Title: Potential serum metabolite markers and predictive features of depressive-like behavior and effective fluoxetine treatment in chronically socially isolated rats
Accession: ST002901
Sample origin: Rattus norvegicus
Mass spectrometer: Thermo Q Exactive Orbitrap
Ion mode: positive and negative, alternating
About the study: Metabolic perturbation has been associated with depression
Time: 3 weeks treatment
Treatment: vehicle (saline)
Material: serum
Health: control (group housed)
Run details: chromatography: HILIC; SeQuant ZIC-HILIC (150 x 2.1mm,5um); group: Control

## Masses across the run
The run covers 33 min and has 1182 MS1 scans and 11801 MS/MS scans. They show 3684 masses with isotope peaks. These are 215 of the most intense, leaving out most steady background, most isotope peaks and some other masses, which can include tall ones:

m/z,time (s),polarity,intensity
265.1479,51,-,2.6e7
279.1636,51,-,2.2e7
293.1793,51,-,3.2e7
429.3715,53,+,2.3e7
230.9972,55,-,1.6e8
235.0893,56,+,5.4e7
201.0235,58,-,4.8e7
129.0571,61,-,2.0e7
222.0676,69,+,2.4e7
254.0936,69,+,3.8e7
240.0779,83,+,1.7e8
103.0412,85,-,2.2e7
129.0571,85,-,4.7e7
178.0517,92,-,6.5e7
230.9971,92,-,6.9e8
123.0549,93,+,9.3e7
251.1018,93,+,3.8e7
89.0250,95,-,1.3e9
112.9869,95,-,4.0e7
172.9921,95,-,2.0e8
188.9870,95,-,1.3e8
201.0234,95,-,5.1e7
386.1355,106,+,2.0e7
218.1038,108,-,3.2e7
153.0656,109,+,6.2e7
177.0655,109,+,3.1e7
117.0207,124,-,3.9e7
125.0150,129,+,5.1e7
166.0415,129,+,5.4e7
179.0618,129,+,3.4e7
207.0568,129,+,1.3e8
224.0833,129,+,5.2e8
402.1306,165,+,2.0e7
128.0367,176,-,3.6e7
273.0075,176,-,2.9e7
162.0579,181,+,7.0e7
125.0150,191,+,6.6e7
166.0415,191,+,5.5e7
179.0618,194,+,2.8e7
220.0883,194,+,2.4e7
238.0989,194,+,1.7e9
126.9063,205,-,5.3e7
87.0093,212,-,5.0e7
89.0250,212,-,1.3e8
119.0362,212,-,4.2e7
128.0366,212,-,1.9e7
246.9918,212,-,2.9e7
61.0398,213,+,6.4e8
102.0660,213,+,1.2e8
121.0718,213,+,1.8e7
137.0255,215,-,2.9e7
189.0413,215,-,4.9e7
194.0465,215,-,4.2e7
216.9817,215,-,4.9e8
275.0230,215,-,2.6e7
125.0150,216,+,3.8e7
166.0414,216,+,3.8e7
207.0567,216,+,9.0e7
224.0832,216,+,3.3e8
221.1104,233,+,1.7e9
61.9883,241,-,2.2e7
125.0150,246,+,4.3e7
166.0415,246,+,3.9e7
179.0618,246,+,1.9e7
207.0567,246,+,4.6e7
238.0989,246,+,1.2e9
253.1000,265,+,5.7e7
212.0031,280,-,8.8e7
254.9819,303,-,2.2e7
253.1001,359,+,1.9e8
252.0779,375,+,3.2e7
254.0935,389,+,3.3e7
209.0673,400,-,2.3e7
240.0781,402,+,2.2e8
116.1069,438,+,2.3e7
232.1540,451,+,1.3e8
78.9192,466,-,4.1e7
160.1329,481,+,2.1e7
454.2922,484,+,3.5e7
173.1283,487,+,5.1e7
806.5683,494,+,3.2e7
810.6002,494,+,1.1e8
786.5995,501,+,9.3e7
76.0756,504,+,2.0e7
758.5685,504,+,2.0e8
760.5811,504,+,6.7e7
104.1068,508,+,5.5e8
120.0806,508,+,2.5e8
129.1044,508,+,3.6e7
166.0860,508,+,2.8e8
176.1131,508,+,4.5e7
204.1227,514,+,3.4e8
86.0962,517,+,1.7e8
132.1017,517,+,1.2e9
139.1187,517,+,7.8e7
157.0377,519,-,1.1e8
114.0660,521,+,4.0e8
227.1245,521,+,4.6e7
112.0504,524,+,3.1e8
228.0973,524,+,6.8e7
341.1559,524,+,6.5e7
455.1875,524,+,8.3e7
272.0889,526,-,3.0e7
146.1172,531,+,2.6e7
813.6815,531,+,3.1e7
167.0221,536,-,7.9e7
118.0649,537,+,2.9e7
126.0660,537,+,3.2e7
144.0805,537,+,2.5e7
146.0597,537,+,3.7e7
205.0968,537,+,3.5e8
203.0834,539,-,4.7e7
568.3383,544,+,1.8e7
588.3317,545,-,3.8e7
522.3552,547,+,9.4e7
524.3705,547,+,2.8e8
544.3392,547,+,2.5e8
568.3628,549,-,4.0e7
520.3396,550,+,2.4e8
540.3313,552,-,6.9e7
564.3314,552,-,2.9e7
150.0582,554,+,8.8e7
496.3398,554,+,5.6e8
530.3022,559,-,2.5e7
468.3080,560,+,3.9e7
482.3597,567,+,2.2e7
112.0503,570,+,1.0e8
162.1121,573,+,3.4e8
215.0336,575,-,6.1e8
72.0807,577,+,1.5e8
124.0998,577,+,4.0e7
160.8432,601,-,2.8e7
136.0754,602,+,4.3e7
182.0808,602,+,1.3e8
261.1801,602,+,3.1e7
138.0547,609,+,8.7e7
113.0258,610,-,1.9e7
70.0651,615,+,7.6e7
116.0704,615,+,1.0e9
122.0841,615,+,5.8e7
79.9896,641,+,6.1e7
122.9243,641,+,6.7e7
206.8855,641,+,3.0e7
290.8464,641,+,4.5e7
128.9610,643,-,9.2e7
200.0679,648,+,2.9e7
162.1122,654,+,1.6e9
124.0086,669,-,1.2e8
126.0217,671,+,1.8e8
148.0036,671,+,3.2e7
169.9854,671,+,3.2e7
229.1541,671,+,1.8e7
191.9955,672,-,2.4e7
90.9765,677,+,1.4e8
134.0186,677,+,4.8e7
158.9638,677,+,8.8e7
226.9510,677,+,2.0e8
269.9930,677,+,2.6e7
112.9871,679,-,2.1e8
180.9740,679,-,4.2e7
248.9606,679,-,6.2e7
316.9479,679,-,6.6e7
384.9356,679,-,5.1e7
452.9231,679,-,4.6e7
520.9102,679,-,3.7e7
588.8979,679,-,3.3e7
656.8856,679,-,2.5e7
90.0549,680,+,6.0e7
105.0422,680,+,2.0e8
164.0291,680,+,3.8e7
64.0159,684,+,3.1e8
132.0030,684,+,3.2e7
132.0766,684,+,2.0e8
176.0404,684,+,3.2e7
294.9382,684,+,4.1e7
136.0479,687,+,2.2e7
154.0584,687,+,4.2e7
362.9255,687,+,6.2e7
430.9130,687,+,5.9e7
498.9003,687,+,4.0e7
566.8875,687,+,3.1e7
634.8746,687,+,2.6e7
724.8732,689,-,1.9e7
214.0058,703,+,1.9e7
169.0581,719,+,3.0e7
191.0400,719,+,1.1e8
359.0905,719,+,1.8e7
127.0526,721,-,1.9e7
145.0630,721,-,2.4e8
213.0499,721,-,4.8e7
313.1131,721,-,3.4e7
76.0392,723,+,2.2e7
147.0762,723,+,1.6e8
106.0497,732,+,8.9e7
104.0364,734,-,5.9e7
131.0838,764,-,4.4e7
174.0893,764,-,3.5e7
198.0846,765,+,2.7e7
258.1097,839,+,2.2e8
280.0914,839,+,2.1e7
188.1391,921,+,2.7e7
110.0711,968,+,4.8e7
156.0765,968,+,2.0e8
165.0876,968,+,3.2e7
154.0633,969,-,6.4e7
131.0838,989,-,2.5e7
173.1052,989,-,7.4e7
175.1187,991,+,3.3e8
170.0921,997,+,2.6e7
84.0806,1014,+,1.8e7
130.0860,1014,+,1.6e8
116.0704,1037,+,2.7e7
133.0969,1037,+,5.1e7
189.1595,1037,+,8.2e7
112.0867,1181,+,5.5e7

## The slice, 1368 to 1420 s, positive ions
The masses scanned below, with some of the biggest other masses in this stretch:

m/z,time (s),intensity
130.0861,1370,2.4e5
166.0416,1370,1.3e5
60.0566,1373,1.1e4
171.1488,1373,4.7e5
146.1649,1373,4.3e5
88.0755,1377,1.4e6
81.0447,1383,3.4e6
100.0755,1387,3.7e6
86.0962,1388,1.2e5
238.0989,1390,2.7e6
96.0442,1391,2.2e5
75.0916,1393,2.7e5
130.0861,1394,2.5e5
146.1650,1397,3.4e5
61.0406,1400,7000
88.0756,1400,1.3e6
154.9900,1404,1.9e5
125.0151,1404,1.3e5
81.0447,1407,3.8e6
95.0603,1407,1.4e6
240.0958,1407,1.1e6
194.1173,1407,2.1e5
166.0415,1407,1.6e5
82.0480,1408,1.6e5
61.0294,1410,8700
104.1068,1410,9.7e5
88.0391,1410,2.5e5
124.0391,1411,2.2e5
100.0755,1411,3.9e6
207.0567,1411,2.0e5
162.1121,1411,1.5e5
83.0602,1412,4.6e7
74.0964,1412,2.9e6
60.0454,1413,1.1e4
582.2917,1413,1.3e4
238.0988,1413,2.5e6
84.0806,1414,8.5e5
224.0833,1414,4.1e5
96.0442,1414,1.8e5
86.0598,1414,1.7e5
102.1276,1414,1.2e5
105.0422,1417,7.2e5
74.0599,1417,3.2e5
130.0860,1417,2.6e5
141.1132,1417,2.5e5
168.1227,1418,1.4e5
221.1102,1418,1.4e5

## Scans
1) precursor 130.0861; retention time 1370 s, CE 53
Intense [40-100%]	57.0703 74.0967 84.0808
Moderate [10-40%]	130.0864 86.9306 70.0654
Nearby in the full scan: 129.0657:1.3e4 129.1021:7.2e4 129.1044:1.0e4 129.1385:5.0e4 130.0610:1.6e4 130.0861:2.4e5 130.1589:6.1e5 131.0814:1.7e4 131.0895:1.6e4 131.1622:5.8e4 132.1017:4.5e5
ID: The ion is C6H12NO2+.
Candidates for C6H11NO2 [M+H]+, with the chance of each: 0.34 Pipecolic acid, O=C(O)C1CCCCN1; 0.66 something else
Peak assignments: 130.0864 = C6H12NO2+ precursor; 84.0808 = C5H10N+ loss of CH2O2; 74.0967 = C4H12N+ loss of C2O2; 70.0654 = C4H8N+ loss of C2H4O2; 57.0703 = C4H9+ loss of C2H3NO2

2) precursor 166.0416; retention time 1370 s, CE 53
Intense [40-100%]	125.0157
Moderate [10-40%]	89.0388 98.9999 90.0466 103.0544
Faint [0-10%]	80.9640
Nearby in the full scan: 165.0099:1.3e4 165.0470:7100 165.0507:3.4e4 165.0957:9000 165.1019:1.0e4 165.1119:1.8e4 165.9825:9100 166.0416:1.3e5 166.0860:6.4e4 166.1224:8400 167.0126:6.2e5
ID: The ion is C9H9ClN+.
Peak assignments: 125.0157 = C7H6Cl+ loss of C2H3N; 103.0544 = C8H7+ loss of CH2ClN; 98.9999 = C5H4Cl+ loss of C4H5N; 90.0466 = C7H6+•; 89.0388 = C7H5+ loss of C2H4ClN

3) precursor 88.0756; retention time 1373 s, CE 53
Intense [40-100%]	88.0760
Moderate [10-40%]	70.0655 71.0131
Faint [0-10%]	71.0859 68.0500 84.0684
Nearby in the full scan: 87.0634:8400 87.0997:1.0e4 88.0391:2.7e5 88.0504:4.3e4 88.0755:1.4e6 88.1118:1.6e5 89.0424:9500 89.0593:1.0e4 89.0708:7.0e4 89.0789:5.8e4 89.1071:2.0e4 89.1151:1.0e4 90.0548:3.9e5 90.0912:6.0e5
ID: Likely formula C4H9NO ([M+H]+, ion C4H10NO+).
Candidates for C4H9NO [M+H]+, with the chance of each: 0.17 2-(1-Aziridinyl)ethanol, OCCN1CC1; 0.06 pyrrolidin-3-ol, OC1CCNC1; 0.06 Morpholine, C1COCCN1; 0.04 3-aminobutan-2-one, CC(=O)C(C)N; 0.67 something else
Peak assignments: 88.0760 = C4H10NO+ precursor; 70.0655 = C4H8N+ loss of H2O

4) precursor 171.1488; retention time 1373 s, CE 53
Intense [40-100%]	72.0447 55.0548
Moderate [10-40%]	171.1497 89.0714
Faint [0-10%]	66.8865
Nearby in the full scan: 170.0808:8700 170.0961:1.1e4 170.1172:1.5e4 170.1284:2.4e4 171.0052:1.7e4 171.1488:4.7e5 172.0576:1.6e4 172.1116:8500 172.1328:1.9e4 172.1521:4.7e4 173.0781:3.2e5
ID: Likely formula C9H18N2O ([M+H]+, ion C9H19N2O+).
Candidates for C9H18N2O [M+H]+, with the chance of each: 0.33 3-Cyclohexyl-1,1-dimethylurea, CN(C)C(=O)NC1CCCCC1; 0.05 N,N,4,4,6-pentamethyl-5,6-dihydro-1,3-oxazin-2-amine, CC1CC(C)(C)N=C(N(C)C)O1; 0.62 something else
Peak assignments: 171.1497 = C9H19N2O+ precursor; 89.0714 = C3H9N2O+ loss of C6H10; 72.0447 = C3H6NO+ loss of C6H13N; 55.0548 = C4H7+

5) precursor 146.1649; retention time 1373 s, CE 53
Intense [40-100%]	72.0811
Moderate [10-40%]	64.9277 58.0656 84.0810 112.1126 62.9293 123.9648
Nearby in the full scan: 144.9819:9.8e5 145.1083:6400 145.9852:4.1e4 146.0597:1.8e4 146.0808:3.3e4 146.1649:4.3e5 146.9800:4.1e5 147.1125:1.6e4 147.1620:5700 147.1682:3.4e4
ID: Neutral formula C7H19N3 ([M+H]+); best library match spermidine, SMILES NCCCCNCCCN. Isomers are not excluded.
Peak assignments: 72.0811 = C4H10N+ from *CCCCN; 58.0656 = C3H8N+ loss of C4H12N2

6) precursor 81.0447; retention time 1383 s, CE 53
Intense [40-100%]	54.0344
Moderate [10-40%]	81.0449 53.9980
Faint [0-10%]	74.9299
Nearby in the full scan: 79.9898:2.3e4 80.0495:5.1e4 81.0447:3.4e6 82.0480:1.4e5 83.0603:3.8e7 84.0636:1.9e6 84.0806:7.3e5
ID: The ion is C4H5N2+.
Candidates for C4H4N2 [M+H]+, with the chance of each: 0.07 Pyrimidine, c1cncnc1; 0.07 Pyrazine, c1cnccn1; 0.86 something else
Peak assignments: 81.0449 = C4H5N2+ precursor; 54.0344 = C3H4N+ loss of HCN

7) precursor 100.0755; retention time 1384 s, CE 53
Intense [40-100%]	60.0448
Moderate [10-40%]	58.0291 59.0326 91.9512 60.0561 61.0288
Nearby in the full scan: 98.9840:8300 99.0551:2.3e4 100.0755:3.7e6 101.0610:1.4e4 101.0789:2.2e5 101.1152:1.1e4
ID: The ion is C5H10NO+.
Peak assignments: 60.0448 = C2H6NO+ loss of C3H4; 58.0291 = C2H4NO+ loss of C3H6

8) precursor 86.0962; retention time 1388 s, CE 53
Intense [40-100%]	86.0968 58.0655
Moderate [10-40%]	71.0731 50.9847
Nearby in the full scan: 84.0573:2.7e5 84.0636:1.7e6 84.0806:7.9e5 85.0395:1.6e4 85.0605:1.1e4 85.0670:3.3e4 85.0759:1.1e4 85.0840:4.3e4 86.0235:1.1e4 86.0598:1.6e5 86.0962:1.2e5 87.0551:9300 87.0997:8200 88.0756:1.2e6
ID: Likely formula C5H11N ([M+H]+, ion C5H12N+). The spectrum may be mixed.
Candidates for C5H11N [M+H]+, with the chance of each: 0.10 2-ethyl-2-methylaziridine, CCC1(C)CN1; 0.05 2-ethyl-3-methylaziridine, CCC1NC1C; 0.05 1-propan-2-ylaziridine, CC(C)N1CC1; 0.80 something else
Peak assignments: 86.0968 = C5H12N+ precursor; 58.0655 = C3H8N+ loss of C2H4

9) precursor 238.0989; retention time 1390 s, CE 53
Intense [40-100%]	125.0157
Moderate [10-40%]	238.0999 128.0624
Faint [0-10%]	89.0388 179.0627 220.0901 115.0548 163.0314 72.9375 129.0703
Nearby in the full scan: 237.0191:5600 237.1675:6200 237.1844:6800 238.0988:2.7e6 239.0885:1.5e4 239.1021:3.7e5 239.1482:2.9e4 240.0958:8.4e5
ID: [M+H]+ of Ketamine (C13H16ClNO); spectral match. CNC1(c2ccccc2Cl)CCCCC1=O Regioisomers cannot be ruled out by MS2.
Peak assignments: 238.0999 = C13H17ClNO+ precursor; 163.0314 = C10H8Cl+ loss of C3H9NO; 129.0703 = C10H9+; 128.0624 = C10H8+•; 125.0157 = C7H6Cl+ chlorobenzyl; 115.0548 = C9H7+; 89.0388 = C7H5+

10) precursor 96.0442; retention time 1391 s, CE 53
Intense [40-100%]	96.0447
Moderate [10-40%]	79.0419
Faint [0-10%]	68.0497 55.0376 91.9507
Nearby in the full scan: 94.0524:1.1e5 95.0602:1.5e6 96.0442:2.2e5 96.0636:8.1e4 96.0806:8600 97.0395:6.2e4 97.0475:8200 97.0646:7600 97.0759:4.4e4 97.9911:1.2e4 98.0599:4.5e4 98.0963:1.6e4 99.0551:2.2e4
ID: The ion is C5H6NO+. Possibly formed in the source.
Peak assignments: 96.0447 = C5H6NO+ precursor; 79.0419 = C5H5N+•; 68.0497 = C4H6N+ loss of CO

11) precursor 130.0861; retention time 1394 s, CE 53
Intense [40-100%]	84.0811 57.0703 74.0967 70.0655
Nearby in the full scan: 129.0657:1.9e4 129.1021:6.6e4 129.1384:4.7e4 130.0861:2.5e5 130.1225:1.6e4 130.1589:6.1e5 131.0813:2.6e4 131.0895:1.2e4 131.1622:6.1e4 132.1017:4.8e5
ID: Likely formula C6H11NO2 ([M+H]+, ion C6H12NO2+).
Candidates for C6H11NO2 [M+H]+, with the chance of each: 0.04 2-iminohexanoic acid, CCCCC(=N)C(=O)O; 0.04 2-imino-3-methylpentanoic acid, CCC(C)C(=N)C(=O)O; 0.03 Pipecolic acid, O=C(O)C1CCCCN1; 0.89 something else
Peak assignments: 84.0811 = C5H10N+ loss of CH2O2; 74.0967 = C4H12N+ loss of C2O2; 70.0655 = C4H8N+ loss of C2H4O2; 57.0703 = C4H9+ loss of C2H3NO2

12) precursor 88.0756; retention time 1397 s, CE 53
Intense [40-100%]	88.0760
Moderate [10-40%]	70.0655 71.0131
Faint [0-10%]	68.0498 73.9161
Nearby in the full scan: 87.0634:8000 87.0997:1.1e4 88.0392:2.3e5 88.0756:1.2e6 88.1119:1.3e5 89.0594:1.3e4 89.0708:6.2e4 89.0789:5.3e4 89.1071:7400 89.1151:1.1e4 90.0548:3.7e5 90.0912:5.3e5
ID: Likely formula C4H9NO ([M+H]+, ion C4H10NO+).
Candidates for C4H9NO [M+H]+, with the chance of each: 0.17 2-(1-Aziridinyl)ethanol, OCCN1CC1; 0.06 pyrrolidin-3-ol, OC1CCNC1; 0.06 Morpholine, C1COCCN1; 0.04 3-aminobutan-2-one, CC(=O)C(C)N; 0.67 something else
Peak assignments: 88.0760 = C4H10NO+ precursor; 70.0655 = C4H8N+ loss of H2O

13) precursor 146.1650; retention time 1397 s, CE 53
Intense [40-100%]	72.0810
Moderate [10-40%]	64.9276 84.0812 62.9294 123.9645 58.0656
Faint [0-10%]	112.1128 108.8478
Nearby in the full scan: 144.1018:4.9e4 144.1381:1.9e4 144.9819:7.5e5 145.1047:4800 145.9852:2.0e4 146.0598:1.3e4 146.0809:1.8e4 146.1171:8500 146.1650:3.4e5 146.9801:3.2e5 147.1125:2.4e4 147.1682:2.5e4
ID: Neutral formula C7H19N3 ([M+H]+); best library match spermidine, SMILES NCCCCNCCCN. Regioisomers cannot be ruled out by MS2.
Peak assignments: 72.0810 = C4H10N+ from *CCCCN; 58.0656 = C3H8N+ loss of C4H12N2

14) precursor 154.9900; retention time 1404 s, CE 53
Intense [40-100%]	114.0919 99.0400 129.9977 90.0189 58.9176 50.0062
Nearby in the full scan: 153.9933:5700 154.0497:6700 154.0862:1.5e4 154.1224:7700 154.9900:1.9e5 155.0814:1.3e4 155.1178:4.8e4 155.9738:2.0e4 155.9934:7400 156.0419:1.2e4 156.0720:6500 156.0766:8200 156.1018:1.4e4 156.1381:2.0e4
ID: Likely inorganic or metal-containing ion. This scan alone may not settle the call.

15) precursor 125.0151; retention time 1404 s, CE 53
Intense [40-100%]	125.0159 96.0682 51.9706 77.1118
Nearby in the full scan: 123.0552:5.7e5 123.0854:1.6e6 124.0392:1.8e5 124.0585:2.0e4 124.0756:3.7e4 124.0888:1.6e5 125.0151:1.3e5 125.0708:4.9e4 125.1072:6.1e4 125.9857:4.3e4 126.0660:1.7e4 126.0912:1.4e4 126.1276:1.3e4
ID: Tentative composition C7H6Cl+. This scan alone may not settle the call.

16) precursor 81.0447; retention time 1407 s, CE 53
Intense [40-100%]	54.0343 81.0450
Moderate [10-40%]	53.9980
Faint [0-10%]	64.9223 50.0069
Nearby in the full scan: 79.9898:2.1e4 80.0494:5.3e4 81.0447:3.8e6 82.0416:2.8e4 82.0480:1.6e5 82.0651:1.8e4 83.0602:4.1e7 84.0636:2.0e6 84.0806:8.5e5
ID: Likely formula C4H4N2 ([M+H]+, ion C4H5N2+).
Peak assignments: 81.0450 = C4H5N2+ precursor; 54.0343 = C3H4N+ loss of HCN

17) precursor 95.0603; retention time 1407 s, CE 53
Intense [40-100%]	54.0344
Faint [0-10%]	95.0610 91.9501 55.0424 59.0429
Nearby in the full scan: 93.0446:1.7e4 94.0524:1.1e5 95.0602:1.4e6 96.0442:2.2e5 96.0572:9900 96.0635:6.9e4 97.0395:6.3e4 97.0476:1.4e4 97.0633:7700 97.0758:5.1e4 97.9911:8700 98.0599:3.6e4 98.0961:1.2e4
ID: The ion is C5H7N2+.
Peak assignments: 95.0610 = C5H7N2+ precursor; 54.0344 = C3H4N+ loss of C2H3N

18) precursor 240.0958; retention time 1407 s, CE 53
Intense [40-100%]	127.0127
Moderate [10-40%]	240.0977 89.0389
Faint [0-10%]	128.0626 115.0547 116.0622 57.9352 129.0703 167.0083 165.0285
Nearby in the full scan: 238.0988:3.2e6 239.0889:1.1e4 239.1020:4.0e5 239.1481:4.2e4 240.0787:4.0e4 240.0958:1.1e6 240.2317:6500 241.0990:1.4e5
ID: The ion is C13H17ClNO+. The selected precursor is its M+2 isotope peak.

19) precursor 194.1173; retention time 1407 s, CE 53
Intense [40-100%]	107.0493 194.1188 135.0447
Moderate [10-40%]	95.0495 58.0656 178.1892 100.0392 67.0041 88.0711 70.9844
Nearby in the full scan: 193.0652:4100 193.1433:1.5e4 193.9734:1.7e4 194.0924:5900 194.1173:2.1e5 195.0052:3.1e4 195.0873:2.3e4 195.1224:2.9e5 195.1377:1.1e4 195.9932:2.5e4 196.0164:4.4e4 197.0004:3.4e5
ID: Neutral losses: C3H9N to 135.0447.

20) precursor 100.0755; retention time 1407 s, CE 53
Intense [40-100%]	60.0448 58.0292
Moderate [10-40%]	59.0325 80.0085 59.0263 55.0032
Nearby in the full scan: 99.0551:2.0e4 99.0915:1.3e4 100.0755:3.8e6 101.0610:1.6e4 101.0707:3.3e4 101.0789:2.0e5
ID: The ion is C5H10NO+.
Peak assignments: 60.0448 = C2H6NO+ loss of C3H4; 58.0292 = C2H4NO+ loss of C3H6

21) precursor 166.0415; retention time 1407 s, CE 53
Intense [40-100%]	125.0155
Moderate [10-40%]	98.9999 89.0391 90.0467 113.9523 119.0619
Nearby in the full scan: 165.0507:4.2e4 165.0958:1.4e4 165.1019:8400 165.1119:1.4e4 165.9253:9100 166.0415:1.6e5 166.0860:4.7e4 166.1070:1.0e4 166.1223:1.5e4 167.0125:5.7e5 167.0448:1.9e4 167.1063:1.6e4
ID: The ion is C9H9ClN+. Likely class: Benzene and substituted derivatives.
Peak assignments: 125.0155 = C7H6Cl+ loss of C2H3N; 98.9999 = C5H4Cl+ loss of C4H5N; 90.0467 = C7H6+•; 89.0391 = C7H5+ loss of C2H4ClN

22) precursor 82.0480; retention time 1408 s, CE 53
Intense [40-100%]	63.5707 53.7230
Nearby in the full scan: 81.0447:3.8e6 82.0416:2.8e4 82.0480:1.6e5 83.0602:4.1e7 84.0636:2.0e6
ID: The ion is C4H5N2+. The selected precursor is its M+1 isotope peak.

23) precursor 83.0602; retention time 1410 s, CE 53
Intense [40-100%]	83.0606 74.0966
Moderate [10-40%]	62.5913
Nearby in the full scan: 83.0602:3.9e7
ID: The ion is C4H7N2+. This scan alone may not settle the call.

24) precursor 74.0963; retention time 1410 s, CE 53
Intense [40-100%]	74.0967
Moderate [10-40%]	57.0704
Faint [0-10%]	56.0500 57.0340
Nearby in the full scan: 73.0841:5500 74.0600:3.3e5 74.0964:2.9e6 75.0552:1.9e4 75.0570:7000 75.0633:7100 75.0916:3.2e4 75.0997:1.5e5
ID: The ion is C4H12N+.
Peak assignments: 74.0967 = C4H12N+ precursor; 57.0704 = C4H9+ loss of NH3

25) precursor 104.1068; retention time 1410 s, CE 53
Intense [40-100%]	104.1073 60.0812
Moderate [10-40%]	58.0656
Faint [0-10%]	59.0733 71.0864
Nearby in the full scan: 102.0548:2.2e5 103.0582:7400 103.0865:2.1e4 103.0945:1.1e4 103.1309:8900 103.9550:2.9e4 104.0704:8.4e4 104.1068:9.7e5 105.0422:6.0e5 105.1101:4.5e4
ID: [M]+ of C5H14NO; best candidate, uncertain: Choline, C[N+](C)(C)CCO. Likely class: Organonitrogen compounds.
Candidates for C5H14NO [M]+, with the chance of each: 0.67 Choline, C[N+](C)(C)CCO; 0.33 something else
Peak assignments: 104.1073 = C5H14NO+ precursor; 60.0812 = C3H10N+ loss of C2H4O; 58.0656 = C3H8N+ loss of C2H6O

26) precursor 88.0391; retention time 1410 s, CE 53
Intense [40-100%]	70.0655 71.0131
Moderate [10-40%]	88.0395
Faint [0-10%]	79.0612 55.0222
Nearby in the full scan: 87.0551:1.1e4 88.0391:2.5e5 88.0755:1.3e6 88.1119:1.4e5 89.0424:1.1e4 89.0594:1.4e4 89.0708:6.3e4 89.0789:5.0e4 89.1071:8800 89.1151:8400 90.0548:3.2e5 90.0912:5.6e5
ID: The ion is C3H6NO2+. The spectrum may be mixed.

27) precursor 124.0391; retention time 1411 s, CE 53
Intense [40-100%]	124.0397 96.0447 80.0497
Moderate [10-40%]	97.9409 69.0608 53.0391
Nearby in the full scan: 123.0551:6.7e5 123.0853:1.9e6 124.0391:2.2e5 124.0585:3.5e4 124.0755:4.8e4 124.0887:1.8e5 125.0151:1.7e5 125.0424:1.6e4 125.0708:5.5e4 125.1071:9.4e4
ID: [M+H]+ of C6H5NO2; a weak lead is nicotinic acid, O=C(O)c1cccnc1 or something close to it. The spectrum may be mixed.
Candidates for C6H5NO2 [M+H]+, with the chance of each: 0.47 nicotinic acid, O=C(O)c1cccnc1; 0.25 Isonicotinic acid, O=C(O)c1ccncc1; 0.28 something else
Peak assignments: 124.0397 = C6H6NO2+ precursor; 96.0447 = C5H6NO+ loss of CO; 80.0497 = C5H6N+ loss of CO2; 53.0391 = C4H5+ loss of C2HNO2

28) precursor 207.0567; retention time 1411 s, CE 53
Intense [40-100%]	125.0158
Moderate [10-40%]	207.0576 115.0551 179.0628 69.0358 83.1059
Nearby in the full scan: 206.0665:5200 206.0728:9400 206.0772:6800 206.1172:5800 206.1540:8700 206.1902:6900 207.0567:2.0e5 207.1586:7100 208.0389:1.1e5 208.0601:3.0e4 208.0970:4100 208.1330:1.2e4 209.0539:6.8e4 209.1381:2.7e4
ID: Tentative composition C12H12ClO+.
Peak assignments: 207.0576 = C12H12ClO+ precursor; 179.0628 = C11H12Cl+ loss of CO; 125.0158 = C7H6Cl+ loss of C5H6O; 115.0551 = C9H7+ loss of C3H5ClO

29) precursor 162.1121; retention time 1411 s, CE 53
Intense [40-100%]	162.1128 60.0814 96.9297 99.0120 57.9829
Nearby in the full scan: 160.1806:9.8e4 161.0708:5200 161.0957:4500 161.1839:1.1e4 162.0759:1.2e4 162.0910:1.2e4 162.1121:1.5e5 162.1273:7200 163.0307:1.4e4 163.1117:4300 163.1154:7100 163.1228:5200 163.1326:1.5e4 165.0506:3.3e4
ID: The ion is C7H16NO3+.

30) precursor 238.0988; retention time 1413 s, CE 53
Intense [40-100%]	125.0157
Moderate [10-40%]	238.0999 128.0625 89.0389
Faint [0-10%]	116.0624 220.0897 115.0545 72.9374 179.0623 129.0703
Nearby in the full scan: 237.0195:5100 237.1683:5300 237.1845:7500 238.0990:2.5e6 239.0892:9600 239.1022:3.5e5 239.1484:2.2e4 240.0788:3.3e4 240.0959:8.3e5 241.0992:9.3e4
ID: Tentative: Ketamine (C13H16ClNO, [M+H]+), CNC1(c2ccccc2Cl)CCCCC1=O, or a close isomer.
Peak assignments: 238.0999 = C13H17ClNO+ precursor; 129.0703 = C10H9+; 128.0625 = C10H8+•; 125.0157 = C7H6Cl+; 115.0545 = C9H7+; 89.0389 = C7H5+

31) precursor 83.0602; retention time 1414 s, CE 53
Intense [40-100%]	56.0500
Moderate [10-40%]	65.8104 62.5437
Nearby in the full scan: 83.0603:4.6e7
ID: Likely formula C4H6N2 ([M+H]+, ion C4H7N2+). This scan alone may not settle the call.
Candidates for C4H6N2 [M+H]+, with the chance of each: 0.34 Fomepizole, Cc1cn[nH]c1; 0.06 4-methylimidazole, Cc1cnc[nH]1; 0.60 something else
Peak assignments: 56.0500 = C3H6N+ loss of HCN

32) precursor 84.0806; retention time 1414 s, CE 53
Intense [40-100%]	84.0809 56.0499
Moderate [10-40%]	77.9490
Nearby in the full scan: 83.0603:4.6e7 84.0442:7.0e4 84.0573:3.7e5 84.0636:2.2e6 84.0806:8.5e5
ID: The ion is C5H10N+. This scan alone may not settle the call. The spectrum may be mixed.
Peak assignments: 84.0809 = C5H10N+ precursor; 56.0499 = C3H6N+ loss of C2H4

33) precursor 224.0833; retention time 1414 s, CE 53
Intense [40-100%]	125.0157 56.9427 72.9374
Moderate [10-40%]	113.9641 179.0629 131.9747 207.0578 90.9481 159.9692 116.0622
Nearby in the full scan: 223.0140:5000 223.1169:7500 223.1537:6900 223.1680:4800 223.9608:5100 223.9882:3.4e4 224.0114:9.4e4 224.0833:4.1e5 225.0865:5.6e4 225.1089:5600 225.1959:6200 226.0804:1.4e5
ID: The ion is C12H15ClNO+. Much of the strong signal is not assigned to this ion.

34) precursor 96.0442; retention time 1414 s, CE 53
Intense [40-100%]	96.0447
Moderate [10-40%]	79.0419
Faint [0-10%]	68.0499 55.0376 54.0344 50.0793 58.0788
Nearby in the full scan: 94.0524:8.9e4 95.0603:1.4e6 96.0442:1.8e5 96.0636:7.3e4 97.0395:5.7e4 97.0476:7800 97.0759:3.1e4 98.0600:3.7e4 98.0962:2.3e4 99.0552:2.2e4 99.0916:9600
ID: The ion is C5H6NO+. Possibly formed in the source.
Peak assignments: 96.0447 = C5H6NO+ precursor; 79.0419 = C5H5N+•; 68.0499 = C4H6N+ loss of CO; 54.0344 = C3H4N+ loss of C2H2O

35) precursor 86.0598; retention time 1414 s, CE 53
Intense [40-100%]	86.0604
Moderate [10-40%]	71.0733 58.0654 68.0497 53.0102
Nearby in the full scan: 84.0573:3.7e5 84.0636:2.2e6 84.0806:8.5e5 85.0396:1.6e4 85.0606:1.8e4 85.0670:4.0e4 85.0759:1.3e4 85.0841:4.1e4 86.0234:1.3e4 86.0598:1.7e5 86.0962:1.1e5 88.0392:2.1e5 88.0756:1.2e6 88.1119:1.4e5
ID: Likely formula C4H7NO ([M+H]+, ion C4H8NO+).

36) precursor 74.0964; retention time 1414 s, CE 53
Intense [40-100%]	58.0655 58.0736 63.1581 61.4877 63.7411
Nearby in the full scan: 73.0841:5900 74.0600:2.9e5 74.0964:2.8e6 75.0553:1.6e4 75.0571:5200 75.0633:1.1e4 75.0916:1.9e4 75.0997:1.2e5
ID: The ion is C4H12N+. Much of the strong signal is not assigned to this ion.

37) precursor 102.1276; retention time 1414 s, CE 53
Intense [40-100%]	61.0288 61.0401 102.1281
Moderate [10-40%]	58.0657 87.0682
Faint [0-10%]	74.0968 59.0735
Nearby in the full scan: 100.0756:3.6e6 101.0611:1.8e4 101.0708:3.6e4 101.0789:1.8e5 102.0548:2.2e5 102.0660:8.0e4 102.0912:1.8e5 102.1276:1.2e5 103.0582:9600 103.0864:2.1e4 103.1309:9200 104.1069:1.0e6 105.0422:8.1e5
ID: The ion is C6H16N+. Much of the strong signal is not assigned to this ion. The spectrum may be mixed.

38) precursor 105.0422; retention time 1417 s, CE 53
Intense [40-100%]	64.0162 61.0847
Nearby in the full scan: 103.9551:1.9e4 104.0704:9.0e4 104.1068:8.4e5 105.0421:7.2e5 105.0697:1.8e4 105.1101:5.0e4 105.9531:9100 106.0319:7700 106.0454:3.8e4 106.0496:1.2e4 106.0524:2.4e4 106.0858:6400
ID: The ion is C4H6N2Na+. This ion alone may not settle the call.
Peak assignments: 64.0162 = C2H3NNa+ loss of C2H3N

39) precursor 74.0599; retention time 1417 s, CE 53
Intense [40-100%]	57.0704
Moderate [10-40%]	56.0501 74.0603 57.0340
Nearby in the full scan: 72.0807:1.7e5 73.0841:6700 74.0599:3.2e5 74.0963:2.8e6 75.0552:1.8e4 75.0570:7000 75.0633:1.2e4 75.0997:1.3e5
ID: The ion is C3H8NO+. This scan alone may not settle the call. The spectrum may be mixed.

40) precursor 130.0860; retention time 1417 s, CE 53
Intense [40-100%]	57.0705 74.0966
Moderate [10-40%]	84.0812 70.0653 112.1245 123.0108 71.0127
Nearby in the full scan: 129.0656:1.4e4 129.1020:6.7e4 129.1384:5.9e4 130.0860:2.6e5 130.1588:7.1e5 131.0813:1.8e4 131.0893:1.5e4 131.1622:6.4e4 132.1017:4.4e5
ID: Likely formula C6H11NO2 ([M+H]+, ion C6H12NO2+). The spectrum may be mixed.
Candidates for C6H11NO2 [M+H]+, with the chance of each: 0.04 2-iminohexanoic acid, CCCCC(=N)C(=O)O; 0.04 2-imino-3-methylpentanoic acid, CCC(C)C(=N)C(=O)O; 0.03 Pipecolic acid, O=C(O)C1CCCCN1; 0.89 something else
Peak assignments: 84.0812 = C5H10N+ loss of CH2O2; 74.0966 = C4H12N+ loss of C2O2; 71.0127 = C3H3O2+ loss of C3H9N; 70.0653 = C4H8N+ loss of C2H4O2; 57.0705 = C4H9+ loss of C2H3NO2

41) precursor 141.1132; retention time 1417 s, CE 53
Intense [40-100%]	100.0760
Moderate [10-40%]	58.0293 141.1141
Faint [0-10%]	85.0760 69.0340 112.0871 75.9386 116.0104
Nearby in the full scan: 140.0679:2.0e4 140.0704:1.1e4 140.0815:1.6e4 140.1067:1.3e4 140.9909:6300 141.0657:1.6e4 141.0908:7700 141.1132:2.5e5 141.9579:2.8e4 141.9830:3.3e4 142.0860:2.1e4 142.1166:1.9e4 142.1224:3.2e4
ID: Tentative composition C6H13N4+. Much of the strong signal is not assigned to this ion.

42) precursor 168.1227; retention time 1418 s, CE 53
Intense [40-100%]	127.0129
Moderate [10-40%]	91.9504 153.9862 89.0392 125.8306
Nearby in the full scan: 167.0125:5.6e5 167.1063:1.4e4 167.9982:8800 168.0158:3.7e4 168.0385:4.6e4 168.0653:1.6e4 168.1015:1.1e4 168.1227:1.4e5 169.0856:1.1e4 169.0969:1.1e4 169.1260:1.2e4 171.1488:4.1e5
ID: Tentative composition C6H18NO4+. This ion alone may not settle the call. Much of the strong signal is not assigned to this ion.

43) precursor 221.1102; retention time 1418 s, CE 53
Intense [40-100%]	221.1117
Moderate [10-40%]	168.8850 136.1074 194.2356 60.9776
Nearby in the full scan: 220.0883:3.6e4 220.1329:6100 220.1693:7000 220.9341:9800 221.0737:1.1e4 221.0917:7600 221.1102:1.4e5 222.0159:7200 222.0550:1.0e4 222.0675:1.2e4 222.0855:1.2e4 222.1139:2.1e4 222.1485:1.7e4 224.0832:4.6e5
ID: Tentative composition C12H17N2S+. This scan alone may not settle the call.

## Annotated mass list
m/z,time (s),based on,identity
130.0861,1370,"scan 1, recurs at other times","C6H12NO2+ (perhaps background, or a peak's tail)"
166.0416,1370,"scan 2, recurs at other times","C9H9ClN+ (perhaps background, or a peak's tail)"
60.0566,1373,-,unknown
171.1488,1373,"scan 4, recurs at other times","probably C9H18N2O [M+H]+ (perhaps background, or a peak's tail)"
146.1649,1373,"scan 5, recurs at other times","putatively spermidine, C7H19N3 [M+H]+ (perhaps background, or a peak's tail)"
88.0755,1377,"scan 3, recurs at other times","probably C4H9NO [M+H]+ (perhaps background, or a peak's tail)"
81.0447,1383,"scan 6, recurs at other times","C4H5N2+ (perhaps background, or a peak's tail)"
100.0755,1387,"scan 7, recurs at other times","C5H10NO+ (perhaps background, or a peak's tail)"
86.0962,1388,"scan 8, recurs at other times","probably C5H11N [M+H]+ (the spectrum may be mixed) (perhaps background, or a peak's tail)"
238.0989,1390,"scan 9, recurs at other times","putatively Ketamine, C13H16ClNO [M+H]+ (perhaps background, or a peak's tail)"
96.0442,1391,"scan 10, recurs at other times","C5H6NO+ (perhaps background, or a peak's tail)"
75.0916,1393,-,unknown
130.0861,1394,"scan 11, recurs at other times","probably C6H11NO2 [M+H]+ (perhaps background, or a peak's tail)"
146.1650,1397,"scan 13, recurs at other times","putatively spermidine, C7H19N3 [M+H]+ (perhaps background, or a peak's tail)"
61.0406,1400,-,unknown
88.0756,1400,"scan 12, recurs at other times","probably C4H9NO [M+H]+ (perhaps background, or a peak's tail)"
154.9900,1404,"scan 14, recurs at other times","probably an inorganic or metal-containing ion (perhaps background, or a peak's tail)"
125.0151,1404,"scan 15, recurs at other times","tentatively C7H6Cl+ (perhaps background, or a peak's tail)"
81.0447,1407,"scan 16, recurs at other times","probably C4H4N2 [M+H]+ (perhaps background, or a peak's tail)"
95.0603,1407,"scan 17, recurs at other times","C5H7N2+ (perhaps background, or a peak's tail)"
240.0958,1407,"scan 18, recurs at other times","perhaps an isotope peak of C13H17ClNO+ (perhaps background, or a peak's tail)"
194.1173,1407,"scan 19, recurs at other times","unknown (perhaps background, or a peak's tail)"
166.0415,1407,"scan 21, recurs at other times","C9H9ClN+ (perhaps background, or a peak's tail)"
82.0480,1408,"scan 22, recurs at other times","perhaps an isotope peak of C4H5N2+ (perhaps background, or a peak's tail)"
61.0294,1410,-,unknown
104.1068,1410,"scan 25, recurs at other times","tentatively Choline, C5H14NO [M]+ (perhaps background, or a peak's tail)"
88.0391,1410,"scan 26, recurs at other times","probably C3H6NO2+ (the spectrum may be mixed) (perhaps background, or a peak's tail)"
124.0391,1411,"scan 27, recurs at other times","tentatively nicotinic acid or an isomer, C6H5NO2 [M+H]+ (the spectrum may be mixed) (perhaps background, or a peak's tail)"
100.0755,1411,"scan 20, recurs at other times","C5H10NO+ (perhaps background, or a peak's tail)"
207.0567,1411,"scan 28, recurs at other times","tentatively C12H12ClO+ (perhaps background, or a peak's tail)"
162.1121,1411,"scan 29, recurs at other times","probably C7H16NO3+ (perhaps background, or a peak's tail)"
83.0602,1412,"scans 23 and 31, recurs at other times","probably C4H6N2 [M+H]+ (perhaps background, or a peak's tail)"
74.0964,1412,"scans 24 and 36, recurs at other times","C4H12N+ (perhaps background, or a peak's tail)"
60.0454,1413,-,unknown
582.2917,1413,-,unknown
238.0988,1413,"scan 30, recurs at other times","tentatively Ketamine or an isomer, C13H16ClNO [M+H]+ (perhaps background, or a peak's tail)"
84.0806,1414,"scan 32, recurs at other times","probably C5H10N+ (the spectrum may be mixed) (perhaps background, or a peak's tail)"
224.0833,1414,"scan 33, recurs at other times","probably C12H15ClNO+ (the spectrum may be mixed) (perhaps background, or a peak's tail)"
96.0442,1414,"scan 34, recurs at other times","C5H6NO+ (perhaps background, or a peak's tail)"
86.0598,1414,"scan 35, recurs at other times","probably C4H7NO [M+H]+ (perhaps background, or a peak's tail)"
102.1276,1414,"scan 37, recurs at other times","probably C6H16N+ (the spectrum may be mixed) (perhaps background, or a peak's tail)"
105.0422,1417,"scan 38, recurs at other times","probably C4H6N2Na+ (perhaps background, or a peak's tail)"
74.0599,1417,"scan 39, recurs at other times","probably C3H8NO+ (the spectrum may be mixed) (perhaps background, or a peak's tail)"
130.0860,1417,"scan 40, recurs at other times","probably C6H11NO2 [M+H]+ (the spectrum may be mixed) (perhaps background, or a peak's tail)"
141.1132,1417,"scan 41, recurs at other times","tentatively C6H13N4+ (the spectrum may be mixed) (perhaps background, or a peak's tail)"
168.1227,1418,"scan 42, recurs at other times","tentatively C6H18NO4+ (the spectrum may be mixed) (perhaps background, or a peak's tail)"
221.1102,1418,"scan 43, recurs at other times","tentatively C12H17N2S+ (perhaps background, or a peak's tail)"